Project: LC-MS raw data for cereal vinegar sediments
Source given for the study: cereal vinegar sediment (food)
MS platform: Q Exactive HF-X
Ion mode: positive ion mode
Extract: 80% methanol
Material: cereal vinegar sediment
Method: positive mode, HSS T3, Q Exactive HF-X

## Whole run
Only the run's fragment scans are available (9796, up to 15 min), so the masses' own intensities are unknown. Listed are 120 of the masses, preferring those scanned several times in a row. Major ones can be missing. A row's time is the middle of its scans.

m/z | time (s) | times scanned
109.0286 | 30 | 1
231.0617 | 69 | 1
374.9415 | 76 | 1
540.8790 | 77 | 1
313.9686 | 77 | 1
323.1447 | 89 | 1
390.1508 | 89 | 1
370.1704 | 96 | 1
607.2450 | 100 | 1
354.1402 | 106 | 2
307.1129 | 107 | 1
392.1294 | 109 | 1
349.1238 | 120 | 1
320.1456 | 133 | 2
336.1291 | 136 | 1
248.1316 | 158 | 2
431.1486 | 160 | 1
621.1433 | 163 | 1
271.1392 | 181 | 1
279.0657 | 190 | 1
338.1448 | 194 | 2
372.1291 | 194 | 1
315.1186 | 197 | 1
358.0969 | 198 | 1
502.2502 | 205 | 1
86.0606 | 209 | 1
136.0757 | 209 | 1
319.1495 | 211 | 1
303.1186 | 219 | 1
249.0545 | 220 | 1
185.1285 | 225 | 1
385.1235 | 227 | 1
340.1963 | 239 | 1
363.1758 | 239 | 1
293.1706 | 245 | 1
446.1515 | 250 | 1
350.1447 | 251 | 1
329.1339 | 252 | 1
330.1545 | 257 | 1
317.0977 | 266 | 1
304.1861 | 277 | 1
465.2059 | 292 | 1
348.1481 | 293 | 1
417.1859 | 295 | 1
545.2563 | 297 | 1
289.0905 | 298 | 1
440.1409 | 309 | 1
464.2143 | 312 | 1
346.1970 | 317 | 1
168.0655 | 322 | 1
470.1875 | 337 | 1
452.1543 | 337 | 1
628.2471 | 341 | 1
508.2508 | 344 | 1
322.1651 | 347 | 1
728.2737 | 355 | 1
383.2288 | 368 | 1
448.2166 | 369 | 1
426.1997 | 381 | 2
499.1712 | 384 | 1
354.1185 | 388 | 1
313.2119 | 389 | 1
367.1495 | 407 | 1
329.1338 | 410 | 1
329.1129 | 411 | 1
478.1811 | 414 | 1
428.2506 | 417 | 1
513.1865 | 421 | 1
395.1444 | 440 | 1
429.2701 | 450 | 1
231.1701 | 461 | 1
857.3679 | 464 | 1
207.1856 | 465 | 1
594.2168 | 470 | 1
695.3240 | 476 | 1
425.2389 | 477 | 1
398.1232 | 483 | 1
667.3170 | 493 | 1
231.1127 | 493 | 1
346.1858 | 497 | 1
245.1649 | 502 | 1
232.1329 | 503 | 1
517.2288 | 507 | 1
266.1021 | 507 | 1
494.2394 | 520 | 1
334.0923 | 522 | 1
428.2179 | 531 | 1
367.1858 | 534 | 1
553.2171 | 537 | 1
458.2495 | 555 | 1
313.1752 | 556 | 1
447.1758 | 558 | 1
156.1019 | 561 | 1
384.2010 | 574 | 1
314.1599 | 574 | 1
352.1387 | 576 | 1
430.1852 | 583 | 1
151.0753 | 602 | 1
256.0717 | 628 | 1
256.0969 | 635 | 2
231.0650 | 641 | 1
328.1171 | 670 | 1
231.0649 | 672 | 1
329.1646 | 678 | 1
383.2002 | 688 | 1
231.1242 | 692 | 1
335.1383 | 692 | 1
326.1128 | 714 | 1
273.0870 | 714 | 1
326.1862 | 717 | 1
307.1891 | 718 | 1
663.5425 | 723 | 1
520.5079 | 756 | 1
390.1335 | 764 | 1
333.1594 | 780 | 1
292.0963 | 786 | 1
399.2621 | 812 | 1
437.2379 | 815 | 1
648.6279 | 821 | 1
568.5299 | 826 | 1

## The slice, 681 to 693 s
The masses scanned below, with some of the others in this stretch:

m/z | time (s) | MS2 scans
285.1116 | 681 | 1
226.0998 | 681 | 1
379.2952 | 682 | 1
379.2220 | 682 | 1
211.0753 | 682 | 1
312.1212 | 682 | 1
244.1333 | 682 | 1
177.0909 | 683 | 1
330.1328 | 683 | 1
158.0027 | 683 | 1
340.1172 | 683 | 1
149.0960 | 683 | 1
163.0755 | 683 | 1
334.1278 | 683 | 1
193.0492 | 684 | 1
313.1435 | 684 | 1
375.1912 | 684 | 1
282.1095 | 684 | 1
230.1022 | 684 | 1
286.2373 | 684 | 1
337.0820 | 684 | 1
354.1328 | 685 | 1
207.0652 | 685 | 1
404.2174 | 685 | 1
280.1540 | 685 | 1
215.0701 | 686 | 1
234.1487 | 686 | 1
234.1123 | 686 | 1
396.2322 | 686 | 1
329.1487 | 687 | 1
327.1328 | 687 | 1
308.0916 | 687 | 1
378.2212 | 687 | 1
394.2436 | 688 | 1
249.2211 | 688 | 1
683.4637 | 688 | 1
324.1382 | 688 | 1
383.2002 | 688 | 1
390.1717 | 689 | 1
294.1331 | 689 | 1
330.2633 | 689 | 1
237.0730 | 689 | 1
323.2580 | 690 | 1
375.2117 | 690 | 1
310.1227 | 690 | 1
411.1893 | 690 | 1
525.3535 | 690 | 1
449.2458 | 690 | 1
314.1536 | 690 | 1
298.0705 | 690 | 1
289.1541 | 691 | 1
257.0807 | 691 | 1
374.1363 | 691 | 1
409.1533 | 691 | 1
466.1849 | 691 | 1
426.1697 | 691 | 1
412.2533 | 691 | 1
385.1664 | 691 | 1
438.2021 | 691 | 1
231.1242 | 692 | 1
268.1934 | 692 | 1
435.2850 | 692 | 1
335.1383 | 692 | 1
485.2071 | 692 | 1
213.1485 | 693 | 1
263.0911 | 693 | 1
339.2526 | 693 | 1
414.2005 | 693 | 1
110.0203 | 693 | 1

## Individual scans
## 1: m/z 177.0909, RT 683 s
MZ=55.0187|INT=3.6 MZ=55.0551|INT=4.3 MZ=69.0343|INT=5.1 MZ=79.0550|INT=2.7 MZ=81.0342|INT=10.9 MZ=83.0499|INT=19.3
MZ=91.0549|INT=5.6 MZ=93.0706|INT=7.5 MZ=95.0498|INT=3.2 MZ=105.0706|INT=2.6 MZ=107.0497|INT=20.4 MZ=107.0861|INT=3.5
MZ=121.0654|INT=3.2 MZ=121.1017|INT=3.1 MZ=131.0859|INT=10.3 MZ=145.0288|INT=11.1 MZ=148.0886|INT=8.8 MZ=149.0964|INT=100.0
Ion formula C11H13O2+; adduct and structure open. Confidence 0.99.
Peaks: 149.0964 C10H13O+ (loss of CO); 131.0859 C10H11+ (loss of CH2O2); 107.0497 C7H7O+ (loss of C4H6O); 93.0706 C7H9+ (loss of C4H4O2); 91.0549 C7H7+ (loss of C4H6O2); 83.0499 C5H7O+ (loss of C6H6O); 81.0342 C5H5O+ (loss of C6H8O); 69.0343 C4H5O+ (loss of C7H8O); 55.0551 C4H7+ (loss of C7H6O2)

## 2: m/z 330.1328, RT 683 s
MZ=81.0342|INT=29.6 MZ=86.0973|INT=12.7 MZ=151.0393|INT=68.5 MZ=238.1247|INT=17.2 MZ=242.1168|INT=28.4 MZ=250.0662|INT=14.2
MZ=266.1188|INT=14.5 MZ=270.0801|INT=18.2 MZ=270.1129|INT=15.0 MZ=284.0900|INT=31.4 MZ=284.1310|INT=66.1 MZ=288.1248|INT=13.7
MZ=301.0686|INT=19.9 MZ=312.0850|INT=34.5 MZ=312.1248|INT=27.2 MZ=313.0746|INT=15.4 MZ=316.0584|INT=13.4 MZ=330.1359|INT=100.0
Precursor loses H2O to 312.1248, C2H2O to 288.1248, C2H4O2 to 270.1129, CH2O2 + H2O to 266.1188. By mass alone: 86.0973 C5H12N+, 81.0342 C5H5O+. Possible markers: 86.0973 (leucine or isoleucine immonium).

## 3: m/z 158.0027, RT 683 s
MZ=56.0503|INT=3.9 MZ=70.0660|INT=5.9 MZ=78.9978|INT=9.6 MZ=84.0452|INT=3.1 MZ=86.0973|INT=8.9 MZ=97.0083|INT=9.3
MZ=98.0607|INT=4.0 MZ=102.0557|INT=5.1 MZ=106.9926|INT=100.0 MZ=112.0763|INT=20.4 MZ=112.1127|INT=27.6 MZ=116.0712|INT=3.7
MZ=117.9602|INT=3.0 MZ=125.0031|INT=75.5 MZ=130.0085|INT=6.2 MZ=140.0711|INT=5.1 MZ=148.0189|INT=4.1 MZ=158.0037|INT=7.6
Unassigned.

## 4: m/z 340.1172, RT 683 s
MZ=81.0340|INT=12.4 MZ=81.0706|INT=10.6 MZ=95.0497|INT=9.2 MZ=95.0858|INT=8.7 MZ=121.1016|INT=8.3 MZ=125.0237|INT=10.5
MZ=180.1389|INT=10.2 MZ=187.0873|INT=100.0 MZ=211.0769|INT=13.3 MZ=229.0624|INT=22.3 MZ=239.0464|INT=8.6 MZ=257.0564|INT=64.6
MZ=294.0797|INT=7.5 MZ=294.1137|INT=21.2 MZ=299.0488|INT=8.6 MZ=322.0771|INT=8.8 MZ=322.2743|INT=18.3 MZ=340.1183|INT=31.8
Precursor loses CH2O2 to 294.1137. By mass alone: 125.0237 C6H5O3+, 121.1016 C9H13+, 95.0858 C7H11+, 95.0497 C6H7O+, 81.0706 C6H9+, 81.0340 C5H5O+.

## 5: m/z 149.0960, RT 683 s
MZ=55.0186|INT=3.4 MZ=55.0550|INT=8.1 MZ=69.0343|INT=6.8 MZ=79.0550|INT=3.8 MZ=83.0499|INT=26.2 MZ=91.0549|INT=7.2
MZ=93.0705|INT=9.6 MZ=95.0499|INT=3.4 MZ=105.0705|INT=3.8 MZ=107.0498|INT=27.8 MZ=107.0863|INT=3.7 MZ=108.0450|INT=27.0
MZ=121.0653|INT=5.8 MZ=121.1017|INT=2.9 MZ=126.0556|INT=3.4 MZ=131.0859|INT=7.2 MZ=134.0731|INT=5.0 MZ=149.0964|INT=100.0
Ion formula C10H13O+; adduct and structure open. Confidence 1.00.
Peaks: 149.0964 C10H13O+ precursor; 134.0731 C9H10O+•; 131.0859 C10H11+ (loss of H2O); 121.1017 C9H13+ (loss of CO); 121.0653 C8H9O+ (loss of C2H4); 107.0863 C8H11+ (loss of C2H2O); 107.0498 C7H7O+ (loss of C3H6); 105.0705 C8H9+ (loss of C2H4O); 95.0499 C6H7O+ (loss of C4H6); 93.0705 C7H9+ (loss of C3H4O); 91.0549 C7H7+ (loss of C3H6O); 83.0499 C5H7O+ (loss of C5H6); 79.0550 C6H7+ (loss of C4H6O); 69.0343 C4H5O+ (loss of C6H8); 55.0550 C4H7+ (loss of C6H6O); 55.0186 C3H3O+ (loss of C7H10)

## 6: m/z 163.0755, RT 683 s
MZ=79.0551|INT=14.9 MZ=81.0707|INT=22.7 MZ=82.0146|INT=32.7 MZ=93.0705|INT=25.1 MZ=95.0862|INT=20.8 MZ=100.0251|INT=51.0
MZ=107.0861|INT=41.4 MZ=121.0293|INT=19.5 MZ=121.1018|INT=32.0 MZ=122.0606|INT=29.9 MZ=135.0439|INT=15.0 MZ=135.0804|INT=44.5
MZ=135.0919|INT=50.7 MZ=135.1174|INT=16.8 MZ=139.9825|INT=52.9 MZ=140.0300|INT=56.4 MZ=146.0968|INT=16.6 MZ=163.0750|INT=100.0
Ion formula C10H11O2+; adduct and structure open.

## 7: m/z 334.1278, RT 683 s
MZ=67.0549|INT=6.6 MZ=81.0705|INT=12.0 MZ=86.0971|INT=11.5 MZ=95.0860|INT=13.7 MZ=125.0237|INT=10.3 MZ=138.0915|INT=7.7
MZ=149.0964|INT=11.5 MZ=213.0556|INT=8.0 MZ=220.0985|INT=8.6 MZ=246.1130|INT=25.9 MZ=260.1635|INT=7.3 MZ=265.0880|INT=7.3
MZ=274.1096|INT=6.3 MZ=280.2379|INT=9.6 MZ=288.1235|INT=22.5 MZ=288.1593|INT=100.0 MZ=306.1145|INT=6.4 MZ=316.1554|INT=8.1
Best ion formula, uncertain: C17H20NO6+. Confidence 0.54.
Peaks: 288.1235 C16H18NO4+ (loss of CH2O2); 274.1096 C15H16NO4+ (loss of C2H4O2); 246.1130 C14H16NO3+ (loss of C3H4O3); 220.0985 C12H14NO3+ (loss of C5H6O3); 213.0556 C13H9O3+ (loss of C4H11NO3); 149.0964 C10H13O+ (loss of C7H7NO5); 138.0915 C8H12NO+ (loss of C9H8O5); 125.0237 C6H5O3+; 95.0860 C7H11+; 86.0971 C5H12N+; 81.0705 C6H9+; 67.0549 C5H7+

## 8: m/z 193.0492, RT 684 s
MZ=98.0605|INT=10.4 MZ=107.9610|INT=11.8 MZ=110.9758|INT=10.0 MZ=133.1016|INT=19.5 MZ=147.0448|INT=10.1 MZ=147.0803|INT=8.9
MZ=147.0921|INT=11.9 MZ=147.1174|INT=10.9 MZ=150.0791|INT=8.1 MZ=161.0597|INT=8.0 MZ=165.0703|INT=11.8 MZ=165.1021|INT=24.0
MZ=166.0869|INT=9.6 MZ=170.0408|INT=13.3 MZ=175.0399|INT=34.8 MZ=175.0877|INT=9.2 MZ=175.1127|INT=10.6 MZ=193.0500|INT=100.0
Ion formula C10H9O4+; adduct and structure open.

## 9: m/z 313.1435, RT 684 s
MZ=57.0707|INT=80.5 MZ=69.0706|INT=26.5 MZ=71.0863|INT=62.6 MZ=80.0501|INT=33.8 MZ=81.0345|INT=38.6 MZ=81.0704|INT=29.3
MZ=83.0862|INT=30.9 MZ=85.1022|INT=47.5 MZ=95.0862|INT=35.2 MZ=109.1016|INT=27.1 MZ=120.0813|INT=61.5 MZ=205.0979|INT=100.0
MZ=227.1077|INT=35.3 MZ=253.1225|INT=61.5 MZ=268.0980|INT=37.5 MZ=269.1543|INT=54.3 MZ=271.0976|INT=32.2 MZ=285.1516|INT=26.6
Precursor loses C3H6 to 271.0976, CO2 to 269.1543, C2H4O2 to 253.1225. By mass alone: 120.0813 C8H10N+, 109.1016 C8H13+, 95.0862 C7H11+, 85.1022 C6H13+, 83.0862 C6H11+, 81.0704 C6H9+, 81.0345 C5H5O+, 80.0501 C5H6N+, 71.0863 C5H11+, 69.0706 C5H9+, 57.0707 C4H9+. Possible markers: 120.0813 (phenylalanine immonium).

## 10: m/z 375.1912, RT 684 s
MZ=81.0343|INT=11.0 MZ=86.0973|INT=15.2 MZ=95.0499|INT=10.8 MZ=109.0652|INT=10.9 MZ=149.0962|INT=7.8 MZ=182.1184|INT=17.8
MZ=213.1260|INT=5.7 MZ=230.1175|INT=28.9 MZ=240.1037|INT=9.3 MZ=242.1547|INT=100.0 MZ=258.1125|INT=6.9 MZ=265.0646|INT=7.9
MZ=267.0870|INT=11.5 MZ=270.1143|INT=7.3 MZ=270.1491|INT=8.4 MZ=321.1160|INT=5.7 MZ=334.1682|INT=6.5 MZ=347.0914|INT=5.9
Best ion formula, uncertain: C20H27N2O5+. Confidence 0.70.
Peaks: 270.1491 C17H20NO2+ (loss of C3H7NO3); 270.1143 C16H16NO3+ (loss of C4H11NO2); 242.1547 C16H20NO+ (loss of C4H7NO4); 240.1037 C15H14NO2+ (loss of C5H13NO3); 182.1184 C10H16NO2+ (loss of C10H11NO3); 149.0962 C10H13O+; 109.0652 C7H9O+; 95.0499 C6H7O+; 86.0973 C5H12N+; 81.0343 C5H5O+

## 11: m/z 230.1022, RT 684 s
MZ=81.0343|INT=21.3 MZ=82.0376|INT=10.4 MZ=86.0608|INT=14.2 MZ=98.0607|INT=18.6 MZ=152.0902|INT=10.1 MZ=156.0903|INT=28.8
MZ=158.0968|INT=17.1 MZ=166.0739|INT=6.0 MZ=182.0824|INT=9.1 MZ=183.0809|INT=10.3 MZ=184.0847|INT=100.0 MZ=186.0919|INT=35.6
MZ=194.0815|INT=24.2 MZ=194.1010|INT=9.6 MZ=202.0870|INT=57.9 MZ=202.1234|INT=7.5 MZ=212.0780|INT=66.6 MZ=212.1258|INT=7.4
Best ion formula, uncertain: C10H16NO5+. This spectrum alone may not be enough to confirm it.

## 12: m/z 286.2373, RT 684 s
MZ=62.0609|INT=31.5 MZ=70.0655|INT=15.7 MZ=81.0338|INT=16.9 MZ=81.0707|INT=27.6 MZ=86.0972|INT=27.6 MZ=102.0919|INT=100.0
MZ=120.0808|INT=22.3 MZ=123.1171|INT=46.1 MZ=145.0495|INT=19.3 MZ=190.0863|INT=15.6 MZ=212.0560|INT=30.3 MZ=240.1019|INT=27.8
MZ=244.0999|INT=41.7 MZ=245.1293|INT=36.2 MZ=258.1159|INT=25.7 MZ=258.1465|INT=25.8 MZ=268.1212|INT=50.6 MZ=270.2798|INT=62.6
Best ion formula, uncertain: C16H32NO3+.

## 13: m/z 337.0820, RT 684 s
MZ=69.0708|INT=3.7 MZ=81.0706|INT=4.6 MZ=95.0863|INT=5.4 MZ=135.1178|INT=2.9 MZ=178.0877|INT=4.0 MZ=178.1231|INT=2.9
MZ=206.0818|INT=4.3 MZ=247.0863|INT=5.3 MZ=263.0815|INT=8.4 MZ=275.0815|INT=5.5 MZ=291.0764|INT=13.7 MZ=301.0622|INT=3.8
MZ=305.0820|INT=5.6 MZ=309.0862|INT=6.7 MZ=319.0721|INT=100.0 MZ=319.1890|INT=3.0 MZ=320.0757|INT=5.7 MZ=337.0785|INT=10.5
Precursor loses H2O to 319.0721. By mass alone: 95.0863 C7H11+.

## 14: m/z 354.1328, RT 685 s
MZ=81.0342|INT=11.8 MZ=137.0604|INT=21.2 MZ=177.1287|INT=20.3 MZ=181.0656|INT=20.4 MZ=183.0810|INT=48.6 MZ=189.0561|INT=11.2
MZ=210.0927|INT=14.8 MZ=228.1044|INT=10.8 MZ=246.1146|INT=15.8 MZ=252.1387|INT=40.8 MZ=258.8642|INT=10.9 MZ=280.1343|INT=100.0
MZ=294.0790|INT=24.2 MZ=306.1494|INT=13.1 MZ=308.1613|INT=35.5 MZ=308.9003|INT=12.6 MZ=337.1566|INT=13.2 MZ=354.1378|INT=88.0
Candidate ion formulas, none certain: C20H20NO5+ 0.37; C12H24N3O7S+ 0.11. Precursor loses C2H2O3 to 280.1343. By mass alone: 81.0342 C5H5O+.

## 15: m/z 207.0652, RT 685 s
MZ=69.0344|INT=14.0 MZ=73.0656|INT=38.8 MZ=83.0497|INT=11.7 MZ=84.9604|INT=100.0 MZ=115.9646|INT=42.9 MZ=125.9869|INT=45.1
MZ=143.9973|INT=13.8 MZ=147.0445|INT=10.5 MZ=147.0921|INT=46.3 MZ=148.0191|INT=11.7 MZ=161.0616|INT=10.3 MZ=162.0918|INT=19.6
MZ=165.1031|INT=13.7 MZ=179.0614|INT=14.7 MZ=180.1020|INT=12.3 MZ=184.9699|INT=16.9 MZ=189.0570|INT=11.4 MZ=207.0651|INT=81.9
Best ion formula, uncertain: C11H11O4+. Much of the strong signal is not assigned to this ion.

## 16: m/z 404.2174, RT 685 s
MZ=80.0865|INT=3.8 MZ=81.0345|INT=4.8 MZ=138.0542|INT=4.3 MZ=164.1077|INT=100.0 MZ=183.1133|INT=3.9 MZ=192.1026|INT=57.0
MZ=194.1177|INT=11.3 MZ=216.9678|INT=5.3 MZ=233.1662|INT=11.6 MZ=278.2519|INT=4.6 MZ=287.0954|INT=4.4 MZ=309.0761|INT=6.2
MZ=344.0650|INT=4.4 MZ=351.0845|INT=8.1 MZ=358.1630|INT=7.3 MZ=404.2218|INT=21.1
Candidate ion formulas, none certain: C21H30N3O5+ 0.57. The first would be C21H29N3O5 as [M+H]+. If C21H30N3O5+: assigned ions: 233.1662 C14H21N2O+, 194.1177 C11H16NO2+, 192.1026 C11H14NO2+, 164.1077 C10H14NO+, 81.0345 C5H5O+.

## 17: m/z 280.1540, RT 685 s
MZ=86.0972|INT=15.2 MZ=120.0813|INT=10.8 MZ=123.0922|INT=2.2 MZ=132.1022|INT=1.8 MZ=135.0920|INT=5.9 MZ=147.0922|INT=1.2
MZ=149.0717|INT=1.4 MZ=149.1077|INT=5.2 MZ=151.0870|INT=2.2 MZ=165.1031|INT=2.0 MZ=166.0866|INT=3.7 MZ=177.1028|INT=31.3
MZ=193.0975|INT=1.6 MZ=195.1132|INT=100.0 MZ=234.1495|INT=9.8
Best ion formula, uncertain: C15H22NO4+. A better scan would help confirm this. Much of the strong signal is not assigned to this ion.

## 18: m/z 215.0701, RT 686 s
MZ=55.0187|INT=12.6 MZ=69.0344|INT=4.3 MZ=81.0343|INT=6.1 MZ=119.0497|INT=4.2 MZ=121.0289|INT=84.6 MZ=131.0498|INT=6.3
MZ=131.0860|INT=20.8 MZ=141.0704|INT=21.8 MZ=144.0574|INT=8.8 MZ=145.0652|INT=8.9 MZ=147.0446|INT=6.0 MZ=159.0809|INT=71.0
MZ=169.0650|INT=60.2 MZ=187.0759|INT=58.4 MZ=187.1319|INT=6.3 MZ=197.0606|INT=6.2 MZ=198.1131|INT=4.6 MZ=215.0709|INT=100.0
Level 3: related to the [M+H]+ ion of Plumbagin, CC1=CC(=O)c2c(O)cccc2C1=O, with +C2H2 (+26.0157 Da). So [M+H]+ of C13H10O3. The scaffold is a hypothesis.
Peaks: 215.0709 C13H11O3+ precursor; 197.0606 C13H9O2+ (loss of H2O); 187.0759 C12H11O2+ (loss of CO); 169.0650 C12H9O+ (loss of CH2O2); 159.0809 C11H11O+ (loss of C2O2); 147.0446 C9H7O2+ (loss of C4H4O); 144.0574 C10H8O+•; 141.0704 C11H9+ (loss of C2H2O3); 121.0289 C7H5O2+ (loss of C6H6O)

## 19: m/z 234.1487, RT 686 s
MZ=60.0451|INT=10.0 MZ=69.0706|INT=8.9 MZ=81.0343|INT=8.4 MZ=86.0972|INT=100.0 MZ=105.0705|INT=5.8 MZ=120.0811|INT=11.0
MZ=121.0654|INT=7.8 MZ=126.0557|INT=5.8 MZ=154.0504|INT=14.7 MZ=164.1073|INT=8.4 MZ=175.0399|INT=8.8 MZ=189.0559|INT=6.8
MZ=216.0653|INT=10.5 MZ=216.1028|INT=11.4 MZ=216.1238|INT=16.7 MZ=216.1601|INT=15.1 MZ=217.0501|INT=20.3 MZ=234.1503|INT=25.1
Ion formula C14H20NO2+; adduct and structure open. Confidence 0.99.
Peaks: 234.1503 C14H20NO2+ precursor; 164.1073 C10H14NO+ (loss of C4H6O); 126.0557 C6H8NO2+ (loss of C8H12); 121.0654 C8H9O+ (loss of C6H11NO); 120.0811 C8H10N+ (loss of C6H10O2); 105.0705 C8H9+ (loss of C6H11NO2); 86.0972 C5H12N+ (loss of C9H8O2); 81.0343 C5H5O+ (loss of C9H15NO); 69.0706 C5H9+ (loss of C9H11NO2); 60.0451 C2H6NO+ (loss of C12H14O)

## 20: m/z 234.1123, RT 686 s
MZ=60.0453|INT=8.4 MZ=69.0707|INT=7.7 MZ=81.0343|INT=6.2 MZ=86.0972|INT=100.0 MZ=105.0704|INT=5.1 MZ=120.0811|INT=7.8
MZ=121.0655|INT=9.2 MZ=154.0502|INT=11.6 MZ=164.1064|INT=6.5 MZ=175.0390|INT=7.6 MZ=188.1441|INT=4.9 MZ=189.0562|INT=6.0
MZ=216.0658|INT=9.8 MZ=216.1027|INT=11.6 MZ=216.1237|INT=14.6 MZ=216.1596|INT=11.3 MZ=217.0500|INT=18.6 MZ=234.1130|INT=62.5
Best ion formula, uncertain: C13H16NO3+. Confidence 0.72.
Peaks: 234.1130 C13H16NO3+ precursor; 216.1027 C13H14NO2+ (loss of H2O); 189.0562 C11H9O3+ (loss of C2H7N); 175.0390 C10H7O3+ (loss of C3H9N); 154.0502 C7H8NO3+ (loss of C6H8); 121.0655 C8H9O+ (loss of C5H7NO2); 120.0811 C8H10N+ (loss of C5H6O3); 105.0704 C8H9+ (loss of C5H7NO3); 86.0972 C5H12N+ (loss of C8H4O3); 81.0343 C5H5O+ (loss of C8H11NO2); 69.0707 C5H9+ (loss of C8H7NO3); 60.0453 C2H6NO+ (loss of C11H10O2)

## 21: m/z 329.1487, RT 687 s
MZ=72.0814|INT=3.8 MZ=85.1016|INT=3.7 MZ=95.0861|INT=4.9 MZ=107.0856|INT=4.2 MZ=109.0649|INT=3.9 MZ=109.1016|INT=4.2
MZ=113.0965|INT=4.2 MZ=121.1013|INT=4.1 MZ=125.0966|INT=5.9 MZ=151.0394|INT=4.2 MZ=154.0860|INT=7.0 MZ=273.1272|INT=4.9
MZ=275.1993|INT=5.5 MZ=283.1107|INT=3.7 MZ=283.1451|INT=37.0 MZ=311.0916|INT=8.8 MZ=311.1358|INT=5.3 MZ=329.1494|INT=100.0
Best ion formula, uncertain: C18H21N2O4+. Another ion of the same compound would help confirm this. Confidence 0.62.
Peaks: 329.1494 C18H21N2O4+ precursor; 283.1451 C17H19N2O2+ (loss of CH2O2); 154.0860 C8H12NO2+ (loss of C10H9NO2); 151.0394 C8H7O3+ (loss of C10H14N2O); 125.0966 C8H13O+; 121.1013 C9H13+; 113.0965 C7H13O+; 109.1016 C8H13+; 109.0649 C7H9O+; 107.0856 C8H11+; 95.0861 C7H11+; 85.1016 C6H13+; 72.0814 C4H10N+

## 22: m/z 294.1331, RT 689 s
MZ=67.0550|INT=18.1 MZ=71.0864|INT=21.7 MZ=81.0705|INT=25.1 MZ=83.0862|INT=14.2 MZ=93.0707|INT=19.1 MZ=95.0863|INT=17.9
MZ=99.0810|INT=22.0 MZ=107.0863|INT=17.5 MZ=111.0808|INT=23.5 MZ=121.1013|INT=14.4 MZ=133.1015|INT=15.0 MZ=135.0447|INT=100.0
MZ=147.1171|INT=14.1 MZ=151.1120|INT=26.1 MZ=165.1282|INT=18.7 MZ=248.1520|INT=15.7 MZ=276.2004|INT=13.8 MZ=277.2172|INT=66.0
Ion formula C15H20NO5+; adduct and structure open. Confidence 0.96.
Peaks: 165.1282 C11H17O+ (loss of C4H3NO4); 151.1120 C10H15O+ (loss of C5H5NO4); 147.1171 C11H15+ (loss of C4H5NO5); 135.0447 C8H7O2+ (loss of C7H13NO3); 133.1015 C10H13+ (loss of C5H7NO5); 121.1013 C9H13+ (loss of C6H7NO5); 111.0808 C7H11O+ (loss of C8H9NO4); 107.0863 C8H11+ (loss of C7H9NO5); 99.0810 C6H11O+ (loss of C9H9NO4); 95.0863 C7H11+ (loss of C8H9NO5); 93.0707 C7H9+; 83.0862 C6H11+; 81.0705 C6H9+; 71.0864 C5H11+; 67.0550 C5H7+

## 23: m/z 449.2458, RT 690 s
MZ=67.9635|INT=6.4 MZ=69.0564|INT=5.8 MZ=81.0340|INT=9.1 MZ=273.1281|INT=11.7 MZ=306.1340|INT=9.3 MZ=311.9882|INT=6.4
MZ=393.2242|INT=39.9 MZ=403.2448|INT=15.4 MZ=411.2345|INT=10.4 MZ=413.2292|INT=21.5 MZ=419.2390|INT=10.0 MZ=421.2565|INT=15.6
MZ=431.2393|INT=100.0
Candidate ion formulas, none certain: C32H33O2+ 0.17. By mass alone: 81.0340 C5H5O+.

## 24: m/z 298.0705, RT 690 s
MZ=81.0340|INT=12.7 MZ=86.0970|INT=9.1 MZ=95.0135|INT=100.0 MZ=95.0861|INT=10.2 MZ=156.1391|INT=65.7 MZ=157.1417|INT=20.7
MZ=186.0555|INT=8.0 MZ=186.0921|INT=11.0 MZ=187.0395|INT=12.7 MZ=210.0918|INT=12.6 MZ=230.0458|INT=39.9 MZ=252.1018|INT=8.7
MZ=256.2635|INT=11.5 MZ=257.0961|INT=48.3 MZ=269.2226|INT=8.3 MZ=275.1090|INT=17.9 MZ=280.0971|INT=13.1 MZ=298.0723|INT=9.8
C16H12NO5+; most likely C16H11NO5 as [M+H]+. No structure assigned.

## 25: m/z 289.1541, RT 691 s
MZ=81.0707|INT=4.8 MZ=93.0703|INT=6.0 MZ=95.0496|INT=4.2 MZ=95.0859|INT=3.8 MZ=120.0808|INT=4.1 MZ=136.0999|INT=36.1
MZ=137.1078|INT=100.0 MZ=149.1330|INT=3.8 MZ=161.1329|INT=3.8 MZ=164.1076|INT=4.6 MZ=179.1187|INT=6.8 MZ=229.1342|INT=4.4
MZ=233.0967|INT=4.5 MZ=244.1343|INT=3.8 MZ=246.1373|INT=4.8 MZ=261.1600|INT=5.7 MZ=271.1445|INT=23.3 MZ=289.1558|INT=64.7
Best ion formula, uncertain: C16H21N2O3+. Confidence 0.63.
Peaks: 289.1558 C16H21N2O3+ precursor; 271.1445 C16H19N2O2+ (loss of H2O); 261.1600 C15H21N2O2+ (loss of CO); 229.1342 C14H17N2O+ (loss of C2H4O2); 179.1187 C10H15N2O+ (loss of C6H6O2); 164.1076 C10H14NO+ (loss of C6H7NO2); 137.1078 C8H13N2+ (loss of C8H8O3); 136.0999 C8H12N2+•; 120.0808 C8H10N+ (loss of C8H11NO3); 95.0496 C6H7O+ (loss of C10H14N2O2); 93.0703 C7H9+ (loss of C9H12N2O3); 81.0707 C6H9+

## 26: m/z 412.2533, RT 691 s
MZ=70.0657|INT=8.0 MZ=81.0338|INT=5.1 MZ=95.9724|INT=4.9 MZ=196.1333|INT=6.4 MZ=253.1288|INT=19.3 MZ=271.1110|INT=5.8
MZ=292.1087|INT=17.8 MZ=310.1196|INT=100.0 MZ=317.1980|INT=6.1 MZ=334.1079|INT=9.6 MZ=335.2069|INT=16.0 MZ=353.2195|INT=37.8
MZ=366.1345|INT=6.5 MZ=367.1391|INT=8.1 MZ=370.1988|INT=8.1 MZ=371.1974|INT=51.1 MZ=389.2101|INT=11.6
By mass alone: 81.0338 C5H5O+, 70.0657 C4H8N+.

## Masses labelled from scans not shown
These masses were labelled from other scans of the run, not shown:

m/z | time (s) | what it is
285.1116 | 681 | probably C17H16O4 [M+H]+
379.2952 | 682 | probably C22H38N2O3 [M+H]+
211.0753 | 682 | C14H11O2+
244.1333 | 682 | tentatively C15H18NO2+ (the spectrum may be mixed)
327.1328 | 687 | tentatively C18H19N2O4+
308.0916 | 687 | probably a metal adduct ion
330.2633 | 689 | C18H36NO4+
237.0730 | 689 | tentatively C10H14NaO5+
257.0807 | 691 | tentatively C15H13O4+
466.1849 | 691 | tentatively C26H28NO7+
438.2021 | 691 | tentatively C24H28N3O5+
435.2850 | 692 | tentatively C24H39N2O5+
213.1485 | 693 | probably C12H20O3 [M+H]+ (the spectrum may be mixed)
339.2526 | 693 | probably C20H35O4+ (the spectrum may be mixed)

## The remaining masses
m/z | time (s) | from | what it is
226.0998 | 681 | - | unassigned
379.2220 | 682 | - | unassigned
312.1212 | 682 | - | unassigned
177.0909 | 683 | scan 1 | C11H13O2+
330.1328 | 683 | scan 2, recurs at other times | unassigned (perhaps background, or a peak's tail)
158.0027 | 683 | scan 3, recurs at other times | unassigned (perhaps background, or a peak's tail)
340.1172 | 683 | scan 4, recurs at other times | unassigned (perhaps background, or a peak's tail)
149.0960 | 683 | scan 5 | C10H13O+
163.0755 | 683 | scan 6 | probably C10H11O2+
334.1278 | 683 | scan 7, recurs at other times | tentatively C17H20NO6+ (perhaps background, or a peak's tail)
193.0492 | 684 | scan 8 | probably C10H9O4+
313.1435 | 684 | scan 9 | unassigned
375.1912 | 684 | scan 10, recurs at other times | tentatively C20H27N2O5+ (perhaps background, or a peak's tail)
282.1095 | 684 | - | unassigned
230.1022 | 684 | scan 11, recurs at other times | tentatively C10H16NO5+ (perhaps background, or a peak's tail)
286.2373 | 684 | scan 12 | tentatively C16H32NO3+
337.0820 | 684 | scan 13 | unassigned
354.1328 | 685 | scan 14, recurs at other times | unassigned (perhaps background, or a peak's tail)
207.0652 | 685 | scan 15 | tentatively C11H11O4+ (the spectrum may be mixed)
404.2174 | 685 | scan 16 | unassigned
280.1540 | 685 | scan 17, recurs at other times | tentatively C15H22NO4+ (the spectrum may be mixed) (perhaps background, or a peak's tail)
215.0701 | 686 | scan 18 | probably C13H10O3 [M+H]+
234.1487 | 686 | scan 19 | C14H20NO2+
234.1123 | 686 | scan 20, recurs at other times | tentatively C13H16NO3+ (perhaps background, or a peak's tail)
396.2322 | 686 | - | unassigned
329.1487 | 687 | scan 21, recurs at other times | tentatively C18H21N2O4+ (perhaps background, or a peak's tail)
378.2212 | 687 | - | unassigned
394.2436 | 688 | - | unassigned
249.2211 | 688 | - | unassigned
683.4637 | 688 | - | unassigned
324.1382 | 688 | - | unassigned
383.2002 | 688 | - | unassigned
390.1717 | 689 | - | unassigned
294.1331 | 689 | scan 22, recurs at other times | C15H20NO5+ (perhaps background, or a peak's tail)
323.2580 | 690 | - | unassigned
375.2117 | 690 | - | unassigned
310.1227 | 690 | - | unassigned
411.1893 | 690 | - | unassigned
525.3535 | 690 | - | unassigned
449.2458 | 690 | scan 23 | unassigned
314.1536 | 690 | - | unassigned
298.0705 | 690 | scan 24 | probably C16H11NO5 [M+H]+
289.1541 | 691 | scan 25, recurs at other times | tentatively C16H21N2O3+ (perhaps background, or a peak's tail)
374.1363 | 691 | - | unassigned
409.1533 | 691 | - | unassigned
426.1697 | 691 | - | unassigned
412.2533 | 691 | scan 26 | unassigned
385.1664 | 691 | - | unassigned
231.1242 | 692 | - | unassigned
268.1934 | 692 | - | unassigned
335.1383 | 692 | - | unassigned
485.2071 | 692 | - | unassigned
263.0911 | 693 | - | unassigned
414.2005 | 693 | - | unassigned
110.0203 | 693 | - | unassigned